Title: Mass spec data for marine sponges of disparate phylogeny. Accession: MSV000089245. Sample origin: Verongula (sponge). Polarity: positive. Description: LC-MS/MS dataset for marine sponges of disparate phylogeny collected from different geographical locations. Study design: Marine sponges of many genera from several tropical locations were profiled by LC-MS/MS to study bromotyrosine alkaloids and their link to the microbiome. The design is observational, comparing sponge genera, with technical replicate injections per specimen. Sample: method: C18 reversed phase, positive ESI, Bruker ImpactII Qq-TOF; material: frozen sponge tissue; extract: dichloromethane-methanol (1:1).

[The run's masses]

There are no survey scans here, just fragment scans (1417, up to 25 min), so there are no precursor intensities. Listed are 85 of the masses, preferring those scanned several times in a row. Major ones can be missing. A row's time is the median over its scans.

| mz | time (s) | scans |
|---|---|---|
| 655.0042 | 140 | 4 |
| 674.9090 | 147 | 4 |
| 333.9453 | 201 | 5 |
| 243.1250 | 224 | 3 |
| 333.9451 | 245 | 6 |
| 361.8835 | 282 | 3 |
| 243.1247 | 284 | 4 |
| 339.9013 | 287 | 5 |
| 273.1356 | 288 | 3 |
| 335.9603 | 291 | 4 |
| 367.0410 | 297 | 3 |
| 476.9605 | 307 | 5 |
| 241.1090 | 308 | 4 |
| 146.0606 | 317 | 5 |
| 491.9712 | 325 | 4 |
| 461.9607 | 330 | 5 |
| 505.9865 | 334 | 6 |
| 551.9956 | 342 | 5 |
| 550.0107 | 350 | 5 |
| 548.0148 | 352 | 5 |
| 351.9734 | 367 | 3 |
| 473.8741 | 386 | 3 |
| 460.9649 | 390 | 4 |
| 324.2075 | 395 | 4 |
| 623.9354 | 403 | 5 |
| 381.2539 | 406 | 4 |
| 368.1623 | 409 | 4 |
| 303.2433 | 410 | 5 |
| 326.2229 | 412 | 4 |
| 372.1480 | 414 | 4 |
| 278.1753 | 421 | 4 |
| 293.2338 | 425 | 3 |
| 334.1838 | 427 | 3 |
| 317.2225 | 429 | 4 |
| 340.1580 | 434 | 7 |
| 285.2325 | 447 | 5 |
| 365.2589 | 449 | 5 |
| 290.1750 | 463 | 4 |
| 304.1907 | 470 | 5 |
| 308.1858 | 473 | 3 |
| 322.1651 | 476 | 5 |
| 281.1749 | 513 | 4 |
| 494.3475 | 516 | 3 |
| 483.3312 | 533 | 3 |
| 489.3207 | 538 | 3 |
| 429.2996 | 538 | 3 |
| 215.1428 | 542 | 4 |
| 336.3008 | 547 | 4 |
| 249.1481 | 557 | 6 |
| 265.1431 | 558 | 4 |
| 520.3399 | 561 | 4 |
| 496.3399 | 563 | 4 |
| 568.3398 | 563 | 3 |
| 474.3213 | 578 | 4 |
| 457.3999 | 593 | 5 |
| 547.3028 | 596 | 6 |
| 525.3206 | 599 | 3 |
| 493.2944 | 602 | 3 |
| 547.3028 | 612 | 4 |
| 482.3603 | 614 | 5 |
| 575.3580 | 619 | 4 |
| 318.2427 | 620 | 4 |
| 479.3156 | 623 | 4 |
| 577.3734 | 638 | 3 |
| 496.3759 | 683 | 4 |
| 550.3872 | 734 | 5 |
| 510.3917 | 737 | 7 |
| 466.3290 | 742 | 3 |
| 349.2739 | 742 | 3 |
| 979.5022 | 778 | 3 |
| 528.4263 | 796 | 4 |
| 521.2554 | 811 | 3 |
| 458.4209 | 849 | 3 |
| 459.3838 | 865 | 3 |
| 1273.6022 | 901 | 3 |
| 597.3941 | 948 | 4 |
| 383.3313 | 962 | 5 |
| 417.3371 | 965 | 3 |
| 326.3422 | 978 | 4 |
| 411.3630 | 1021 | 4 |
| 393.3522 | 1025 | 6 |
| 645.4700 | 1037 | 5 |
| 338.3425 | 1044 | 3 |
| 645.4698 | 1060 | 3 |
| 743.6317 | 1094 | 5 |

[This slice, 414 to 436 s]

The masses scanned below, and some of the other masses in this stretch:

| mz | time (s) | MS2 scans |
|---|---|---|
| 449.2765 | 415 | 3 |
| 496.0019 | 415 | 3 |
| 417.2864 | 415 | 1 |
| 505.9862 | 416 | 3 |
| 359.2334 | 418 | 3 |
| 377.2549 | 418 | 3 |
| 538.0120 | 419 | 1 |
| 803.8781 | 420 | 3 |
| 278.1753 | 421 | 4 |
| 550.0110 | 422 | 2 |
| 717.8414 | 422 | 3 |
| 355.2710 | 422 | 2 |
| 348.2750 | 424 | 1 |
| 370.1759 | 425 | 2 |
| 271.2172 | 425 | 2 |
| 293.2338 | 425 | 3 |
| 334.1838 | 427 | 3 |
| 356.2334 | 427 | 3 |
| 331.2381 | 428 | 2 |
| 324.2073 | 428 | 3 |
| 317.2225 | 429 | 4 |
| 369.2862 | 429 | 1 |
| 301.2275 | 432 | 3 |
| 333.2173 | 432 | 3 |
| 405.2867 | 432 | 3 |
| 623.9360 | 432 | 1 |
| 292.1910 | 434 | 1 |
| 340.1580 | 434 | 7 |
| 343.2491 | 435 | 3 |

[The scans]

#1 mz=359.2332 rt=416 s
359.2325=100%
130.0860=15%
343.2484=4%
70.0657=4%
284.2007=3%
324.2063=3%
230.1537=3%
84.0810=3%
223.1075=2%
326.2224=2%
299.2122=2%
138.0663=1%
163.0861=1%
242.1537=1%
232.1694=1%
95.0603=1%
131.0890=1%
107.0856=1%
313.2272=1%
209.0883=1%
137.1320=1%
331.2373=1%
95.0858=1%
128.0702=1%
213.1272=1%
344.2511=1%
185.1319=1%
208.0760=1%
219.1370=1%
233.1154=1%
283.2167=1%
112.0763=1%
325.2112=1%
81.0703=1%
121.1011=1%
Ion C21H31N2O3+, likely [M+H]+ of C21H30N2O3; structure open. Confidence 0.78.
Fragment ions:
70.0657 C4H8N+
84.0810 C5H10N+
95.0603 C5H7N2+
95.0858 C7H11+
107.0856 C8H11+
128.0702 C6H10NO2+
130.0860 C6H12NO2+
137.1320 C10H17+
163.0861 C9H11N2O+
185.1319 C14H17+
213.1272 C15H17O+
223.1075 C11H15N2O3+
230.1537 C15H20NO+
232.1694 C15H22NO+
242.1537 C16H20NO+
284.2007 C19H26NO+ loss of C2H5NO2
299.2122 C19H27N2O+ loss of C2H4O2
313.2272 C20H29N2O+ loss of CH2O2
331.2373 C20H31N2O2+ loss of CO
359.2325 C21H31N2O3+ (precursor)

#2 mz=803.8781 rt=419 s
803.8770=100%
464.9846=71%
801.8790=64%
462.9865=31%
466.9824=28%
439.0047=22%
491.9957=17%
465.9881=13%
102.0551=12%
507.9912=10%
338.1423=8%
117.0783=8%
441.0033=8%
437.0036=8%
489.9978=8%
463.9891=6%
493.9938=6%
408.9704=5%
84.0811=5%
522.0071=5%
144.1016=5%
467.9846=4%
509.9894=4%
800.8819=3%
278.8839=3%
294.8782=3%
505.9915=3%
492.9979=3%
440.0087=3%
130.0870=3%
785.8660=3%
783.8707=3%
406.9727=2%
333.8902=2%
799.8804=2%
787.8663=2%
Small ions: 144.1016 C7H14NO2+, 102.0551 C4H8NO2+, 84.0811 C5H10N+. No formula scored well. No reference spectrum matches.

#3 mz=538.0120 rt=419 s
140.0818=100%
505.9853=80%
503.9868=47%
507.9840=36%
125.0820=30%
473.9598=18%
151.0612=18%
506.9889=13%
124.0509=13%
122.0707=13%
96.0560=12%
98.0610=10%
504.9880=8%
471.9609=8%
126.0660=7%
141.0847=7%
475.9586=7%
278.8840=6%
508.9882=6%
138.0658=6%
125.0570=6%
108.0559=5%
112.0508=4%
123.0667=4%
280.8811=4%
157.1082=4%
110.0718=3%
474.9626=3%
Precursor loses CH4O to 505.9853. Small ions: 151.0612 C6H7N4O+, 140.0818 C6H10N3O+, 138.0658 C6H8N3O+, 126.0660 C5H8N3O+, 125.0820 C5H9N4+, 124.0509 C5H6N3O+, 122.0707 C6H8N3+, 96.0560 C4H6N3+. No formula scored well. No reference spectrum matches.

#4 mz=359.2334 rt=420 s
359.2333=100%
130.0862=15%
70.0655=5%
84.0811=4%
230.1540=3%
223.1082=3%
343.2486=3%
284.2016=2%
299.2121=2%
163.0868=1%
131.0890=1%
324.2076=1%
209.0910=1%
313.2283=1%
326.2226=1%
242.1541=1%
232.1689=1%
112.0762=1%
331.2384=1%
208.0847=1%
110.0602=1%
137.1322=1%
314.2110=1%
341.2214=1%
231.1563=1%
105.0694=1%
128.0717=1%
Ion C21H31N2O3+, likely [M+H]+ of C21H30N2O3; structure open. Confidence 0.78.
Fragment ions:
70.0655 C4H8N+
84.0811 C5H10N+
110.0602 C6H8NO+
112.0762 C6H10NO+
130.0862 C6H12NO2+
137.1322 C10H17+
163.0868 C9H11N2O+
209.0910 C10H13N2O3+
223.1082 C11H15N2O3+
230.1540 C15H20NO+
232.1689 C15H22NO+
242.1541 C16H20NO+
284.2016 C19H26NO+ loss of C2H5NO2
299.2121 C19H27N2O+ loss of C2H4O2
313.2283 C20H29N2O+ loss of CH2O2
331.2384 C20H31N2O2+ loss of CO
359.2333 C21H31N2O3+ (precursor)

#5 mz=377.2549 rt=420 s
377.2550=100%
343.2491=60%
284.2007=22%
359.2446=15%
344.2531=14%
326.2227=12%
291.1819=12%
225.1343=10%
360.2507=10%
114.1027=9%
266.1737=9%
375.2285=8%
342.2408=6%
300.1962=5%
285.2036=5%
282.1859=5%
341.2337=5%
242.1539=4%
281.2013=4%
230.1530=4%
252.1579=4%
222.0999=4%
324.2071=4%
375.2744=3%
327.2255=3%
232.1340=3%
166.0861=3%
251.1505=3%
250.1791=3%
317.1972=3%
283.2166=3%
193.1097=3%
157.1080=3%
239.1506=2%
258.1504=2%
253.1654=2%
Precursor loses H2O to 359.2446. Ranked ion formulas (unconfirmed): C20H33N4O3+ 0.88. The first would be C20H32N4O3 as [M+H]+. Assuming C20H33N4O3+: assigned product ions: 359.2446 C20H31N4O2+, 341.2337 C20H29N4O+, 324.2071 C20H26N3O+, 317.1972 C17H25N4O2+, 300.1962 C19H26NO2+, 291.1819 C15H23N4O2+, 284.2007 C19H26NO+, 283.2166 C19H27N2+, 282.1859 C19H24NO+, 281.2013 C19H25N2+, 253.1654 C12H21N4O2+, 251.1505 C12H19N4O2+, 242.1539 C16H20NO+, 239.1506 C11H19N4O2+, 232.1340 C14H18NO2+, 230.1530 C15H20NO+, 225.1343 C10H17N4O2+, 166.0861 C9H12NO2+, 157.1080 C6H13N4O+, 114.1027 C5H12N3+. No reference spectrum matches.

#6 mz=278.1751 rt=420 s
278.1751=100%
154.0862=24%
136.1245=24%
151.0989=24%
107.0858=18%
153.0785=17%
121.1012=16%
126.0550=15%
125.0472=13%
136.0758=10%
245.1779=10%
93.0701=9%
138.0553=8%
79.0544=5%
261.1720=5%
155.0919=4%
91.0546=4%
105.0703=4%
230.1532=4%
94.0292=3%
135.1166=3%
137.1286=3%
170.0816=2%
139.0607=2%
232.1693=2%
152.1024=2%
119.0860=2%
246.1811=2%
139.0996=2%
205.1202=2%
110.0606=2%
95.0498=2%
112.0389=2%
Ion C16H24NO3+, likely [M+H]+ of C16H23NO3; structure open. Confidence 0.83.
Fragment ions:
79.0544 C6H7+
91.0546 C7H7+
93.0701 C7H9+
94.0292 C5H4NO+
95.0498 C6H7O+
105.0703 C8H9+
107.0858 C8H11+
110.0606 C6H8NO+
112.0389 C5H6NO2+
119.0860 C9H11+
121.1012 C9H13+
125.0472 C6H7NO2+•
126.0550 C6H8NO2+
135.1166 C10H15+
136.0758 C8H10NO+
138.0553 C7H8NO2+
151.0989 C9H13NO+•
153.0785 C8H11NO2+•
154.0862 C8H12NO2+
170.0816 C8H12NO3+
230.1532 C15H20NO+ loss of CH4O2
232.1693 C15H22NO+ loss of CH2O2
261.1720 C16H23NO2+•
278.1751 C16H24NO3+ (precursor)

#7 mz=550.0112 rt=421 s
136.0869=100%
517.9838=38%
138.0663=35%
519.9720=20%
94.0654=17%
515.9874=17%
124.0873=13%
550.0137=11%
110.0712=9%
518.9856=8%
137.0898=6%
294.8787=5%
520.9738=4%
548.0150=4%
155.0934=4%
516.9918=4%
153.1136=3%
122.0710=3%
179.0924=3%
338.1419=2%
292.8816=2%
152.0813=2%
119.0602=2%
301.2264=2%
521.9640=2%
Precursor loses CH4O to 517.9838. Small ions: 138.0663 C6H8N3O+, 136.0869 C7H10N3+, 124.0873 C6H10N3+, 110.0712 C5H8N3+, 94.0654 C6H8N+. No formula scored well. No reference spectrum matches.

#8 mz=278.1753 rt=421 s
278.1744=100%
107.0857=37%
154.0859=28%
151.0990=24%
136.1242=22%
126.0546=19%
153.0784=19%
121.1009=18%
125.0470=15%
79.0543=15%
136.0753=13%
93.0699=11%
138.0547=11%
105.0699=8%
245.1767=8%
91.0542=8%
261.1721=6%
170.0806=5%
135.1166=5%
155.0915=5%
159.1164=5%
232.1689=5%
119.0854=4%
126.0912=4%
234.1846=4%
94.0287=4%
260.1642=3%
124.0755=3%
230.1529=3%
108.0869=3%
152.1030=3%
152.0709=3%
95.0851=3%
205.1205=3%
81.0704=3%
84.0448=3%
Ion C16H24NO3+, likely [M+H]+ of C16H23NO3; structure open. Confidence 0.82.
Fragment ions:
79.0543 C6H7+
81.0704 C6H9+
84.0448 C4H6NO+
91.0542 C7H7+
93.0699 C7H9+
94.0287 C5H4NO+
95.0851 C7H11+
105.0699 C8H9+
107.0857 C8H11+
119.0854 C9H11+
121.1009 C9H13+
124.0755 C7H10NO+
125.0470 C6H7NO2+•
126.0546 C6H8NO2+
126.0912 C7H12NO+
135.1166 C10H15+
136.0753 C8H10NO+
138.0547 C7H8NO2+
151.0990 C9H13NO+•
152.0709 C8H10NO2+
153.0784 C8H11NO2+•
154.0859 C8H12NO2+
159.1164 C12H15+
170.0806 C8H12NO3+
230.1529 C15H20NO+ loss of CH4O2
232.1689 C15H22NO+ loss of CH2O2
234.1846 C15H24NO+ loss of CO2
260.1642 C16H22NO2+ loss of H2O
261.1721 C16H23NO2+•
278.1744 C16H24NO3+ (precursor)

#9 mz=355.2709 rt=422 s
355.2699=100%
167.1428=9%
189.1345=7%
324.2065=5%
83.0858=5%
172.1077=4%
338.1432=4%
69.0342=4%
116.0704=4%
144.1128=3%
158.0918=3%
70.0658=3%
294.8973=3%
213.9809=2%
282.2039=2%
Ion C18H35N4O3+, likely [M+H]+ of C18H34N4O3; structure open. Confidence 0.83. Likely class: Carboxylic acids and derivatives.
Fragment ions:
69.0342 C4H5O+
70.0658 C4H8N+
83.0858 C6H11+
116.0704 C5H10NO2+
144.1128 C6H14N3O+
158.0918 C6H12N3O2+
167.1428 C11H19O+
172.1077 C7H14N3O2+
189.1345 C7H17N4O2+
355.2699 C18H35N4O3+ (precursor)

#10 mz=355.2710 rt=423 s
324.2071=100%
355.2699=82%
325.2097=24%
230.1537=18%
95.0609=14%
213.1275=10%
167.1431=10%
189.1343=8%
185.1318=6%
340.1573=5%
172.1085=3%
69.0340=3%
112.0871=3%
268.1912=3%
The ion is C18H35N4O3+. This scan alone may not settle the call. Some main peaks are unassigned, so the spectrum may be mixed.

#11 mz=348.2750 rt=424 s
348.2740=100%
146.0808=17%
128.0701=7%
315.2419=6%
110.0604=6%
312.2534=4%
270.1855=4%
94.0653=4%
Ion formula probably C18H38NO5+. Confidence 0.65.
Structure candidates for C18H37NO5 [M+H]+, most likely first:
17% CCCC(O)(CCC)CCCCCN1CC(O)C(O)C(O)C1CO
4% 1-(5-heptoxypentyl)-2-(hydroxymethyl)piperidine-3,4,5-triol, CCCCCCCOCCCCCN1CC(O)C(O)C(O)C1CO
79% not listed
Fragment ions:
94.0653 C6H8N+
110.0604 C6H8NO+
128.0701 C6H10NO2+
146.0808 C6H12NO3+
312.2534 C18H34NO3+ loss of 2 H2O
348.2740 C18H38NO5+ (precursor)

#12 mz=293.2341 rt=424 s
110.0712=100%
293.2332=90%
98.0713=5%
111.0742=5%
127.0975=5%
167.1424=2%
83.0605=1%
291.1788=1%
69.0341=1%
Ion C16H29N4O+, likely [M+H]+ of C16H28N4O; structure open. Confidence 0.86.
Fragment ions:
98.0713 C4H8N3+
110.0712 C5H8N3+
127.0975 C5H11N4+
293.2332 C16H29N4O+ (precursor)

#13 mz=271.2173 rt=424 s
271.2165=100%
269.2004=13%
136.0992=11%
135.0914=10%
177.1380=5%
Ion C18H27N2+, likely [M+H]+ of C18H26N2; structure open. Confidence 0.89.
Fragment ions:
135.0914 C8H11N2+
136.0992 C8H12N2+•
177.1380 C11H17N2+ loss of C7H10
271.2165 C18H27N2+ (precursor)

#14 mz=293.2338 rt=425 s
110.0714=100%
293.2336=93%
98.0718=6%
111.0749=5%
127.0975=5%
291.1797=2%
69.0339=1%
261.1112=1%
Ion C16H29N4O+, likely [M+H]+ of C16H28N4O; structure open. Confidence 0.86.
Fragment ions:
98.0718 C4H8N3+
110.0714 C5H8N3+
127.0975 C5H11N4+
293.2336 C16H29N4O+ (precursor)

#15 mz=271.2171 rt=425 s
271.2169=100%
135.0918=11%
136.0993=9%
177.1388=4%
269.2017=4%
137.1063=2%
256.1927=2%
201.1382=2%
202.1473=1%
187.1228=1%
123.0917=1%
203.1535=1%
Ion C18H27N2+, likely [M+H]+ of C18H26N2; structure open. Confidence 0.95.
Fragment ions:
123.0917 C7H11N2+
135.0918 C8H11N2+
136.0993 C8H12N2+•
137.1063 C8H13N2+
177.1388 C11H17N2+ loss of C7H10
187.1228 C12H15N2+ loss of C6H12
201.1382 C13H17N2+ loss of C5H10
202.1473 C13H18N2+•
203.1535 C13H19N2+ loss of C5H8
256.1927 C17H24N2+•
271.2169 C18H27N2+ (precursor)

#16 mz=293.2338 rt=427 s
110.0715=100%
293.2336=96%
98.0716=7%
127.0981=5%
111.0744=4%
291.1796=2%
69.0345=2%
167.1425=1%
Ion C16H29N4O+, likely [M+H]+ of C16H28N4O; structure open. Confidence 0.86.
Fragment ions:
98.0716 C4H8N3+
110.0715 C5H8N3+
127.0981 C5H11N4+
293.2336 C16H29N4O+ (precursor)

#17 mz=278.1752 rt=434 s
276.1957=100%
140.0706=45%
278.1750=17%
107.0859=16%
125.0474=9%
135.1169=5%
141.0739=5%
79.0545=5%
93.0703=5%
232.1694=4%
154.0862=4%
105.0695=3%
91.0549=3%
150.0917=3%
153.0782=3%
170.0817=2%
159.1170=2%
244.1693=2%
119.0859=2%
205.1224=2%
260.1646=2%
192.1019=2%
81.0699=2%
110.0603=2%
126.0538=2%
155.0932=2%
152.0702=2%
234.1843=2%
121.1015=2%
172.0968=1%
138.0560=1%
Ion C16H24NO3+, likely [M+H]+ of C16H23NO3; structure open. Some main peaks are unassigned, so the spectrum may be mixed.

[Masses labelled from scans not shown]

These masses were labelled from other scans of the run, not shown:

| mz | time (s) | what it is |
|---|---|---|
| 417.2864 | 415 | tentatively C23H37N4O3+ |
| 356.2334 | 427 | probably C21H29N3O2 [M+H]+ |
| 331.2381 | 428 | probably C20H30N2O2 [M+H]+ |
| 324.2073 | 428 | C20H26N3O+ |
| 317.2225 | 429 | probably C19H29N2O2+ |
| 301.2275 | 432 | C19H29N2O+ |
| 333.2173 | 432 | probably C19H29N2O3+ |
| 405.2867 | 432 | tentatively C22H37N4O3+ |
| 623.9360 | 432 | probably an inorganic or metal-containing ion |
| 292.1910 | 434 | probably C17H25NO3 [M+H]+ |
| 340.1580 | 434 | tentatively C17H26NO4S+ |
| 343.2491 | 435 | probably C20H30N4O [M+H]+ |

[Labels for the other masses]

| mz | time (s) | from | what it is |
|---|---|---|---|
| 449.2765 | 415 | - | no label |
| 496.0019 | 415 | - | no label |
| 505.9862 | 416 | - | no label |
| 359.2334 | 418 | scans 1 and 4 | probably C21H30N2O3 [M+H]+ |
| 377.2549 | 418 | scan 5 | no label |
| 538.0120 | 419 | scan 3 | no label |
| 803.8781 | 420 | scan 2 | no label |
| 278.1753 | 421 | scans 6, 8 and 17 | probably C16H23NO3 [M+H]+ |
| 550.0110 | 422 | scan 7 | no label |
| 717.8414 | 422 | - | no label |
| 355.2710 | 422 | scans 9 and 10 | probably C18H34N4O3 [M+H]+ |
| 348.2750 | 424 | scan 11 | tentatively C18H38NO5+ |
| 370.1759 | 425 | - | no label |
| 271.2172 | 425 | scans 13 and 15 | probably C18H26N2 [M+H]+ |
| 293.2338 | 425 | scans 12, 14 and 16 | probably C16H28N4O [M+H]+ |
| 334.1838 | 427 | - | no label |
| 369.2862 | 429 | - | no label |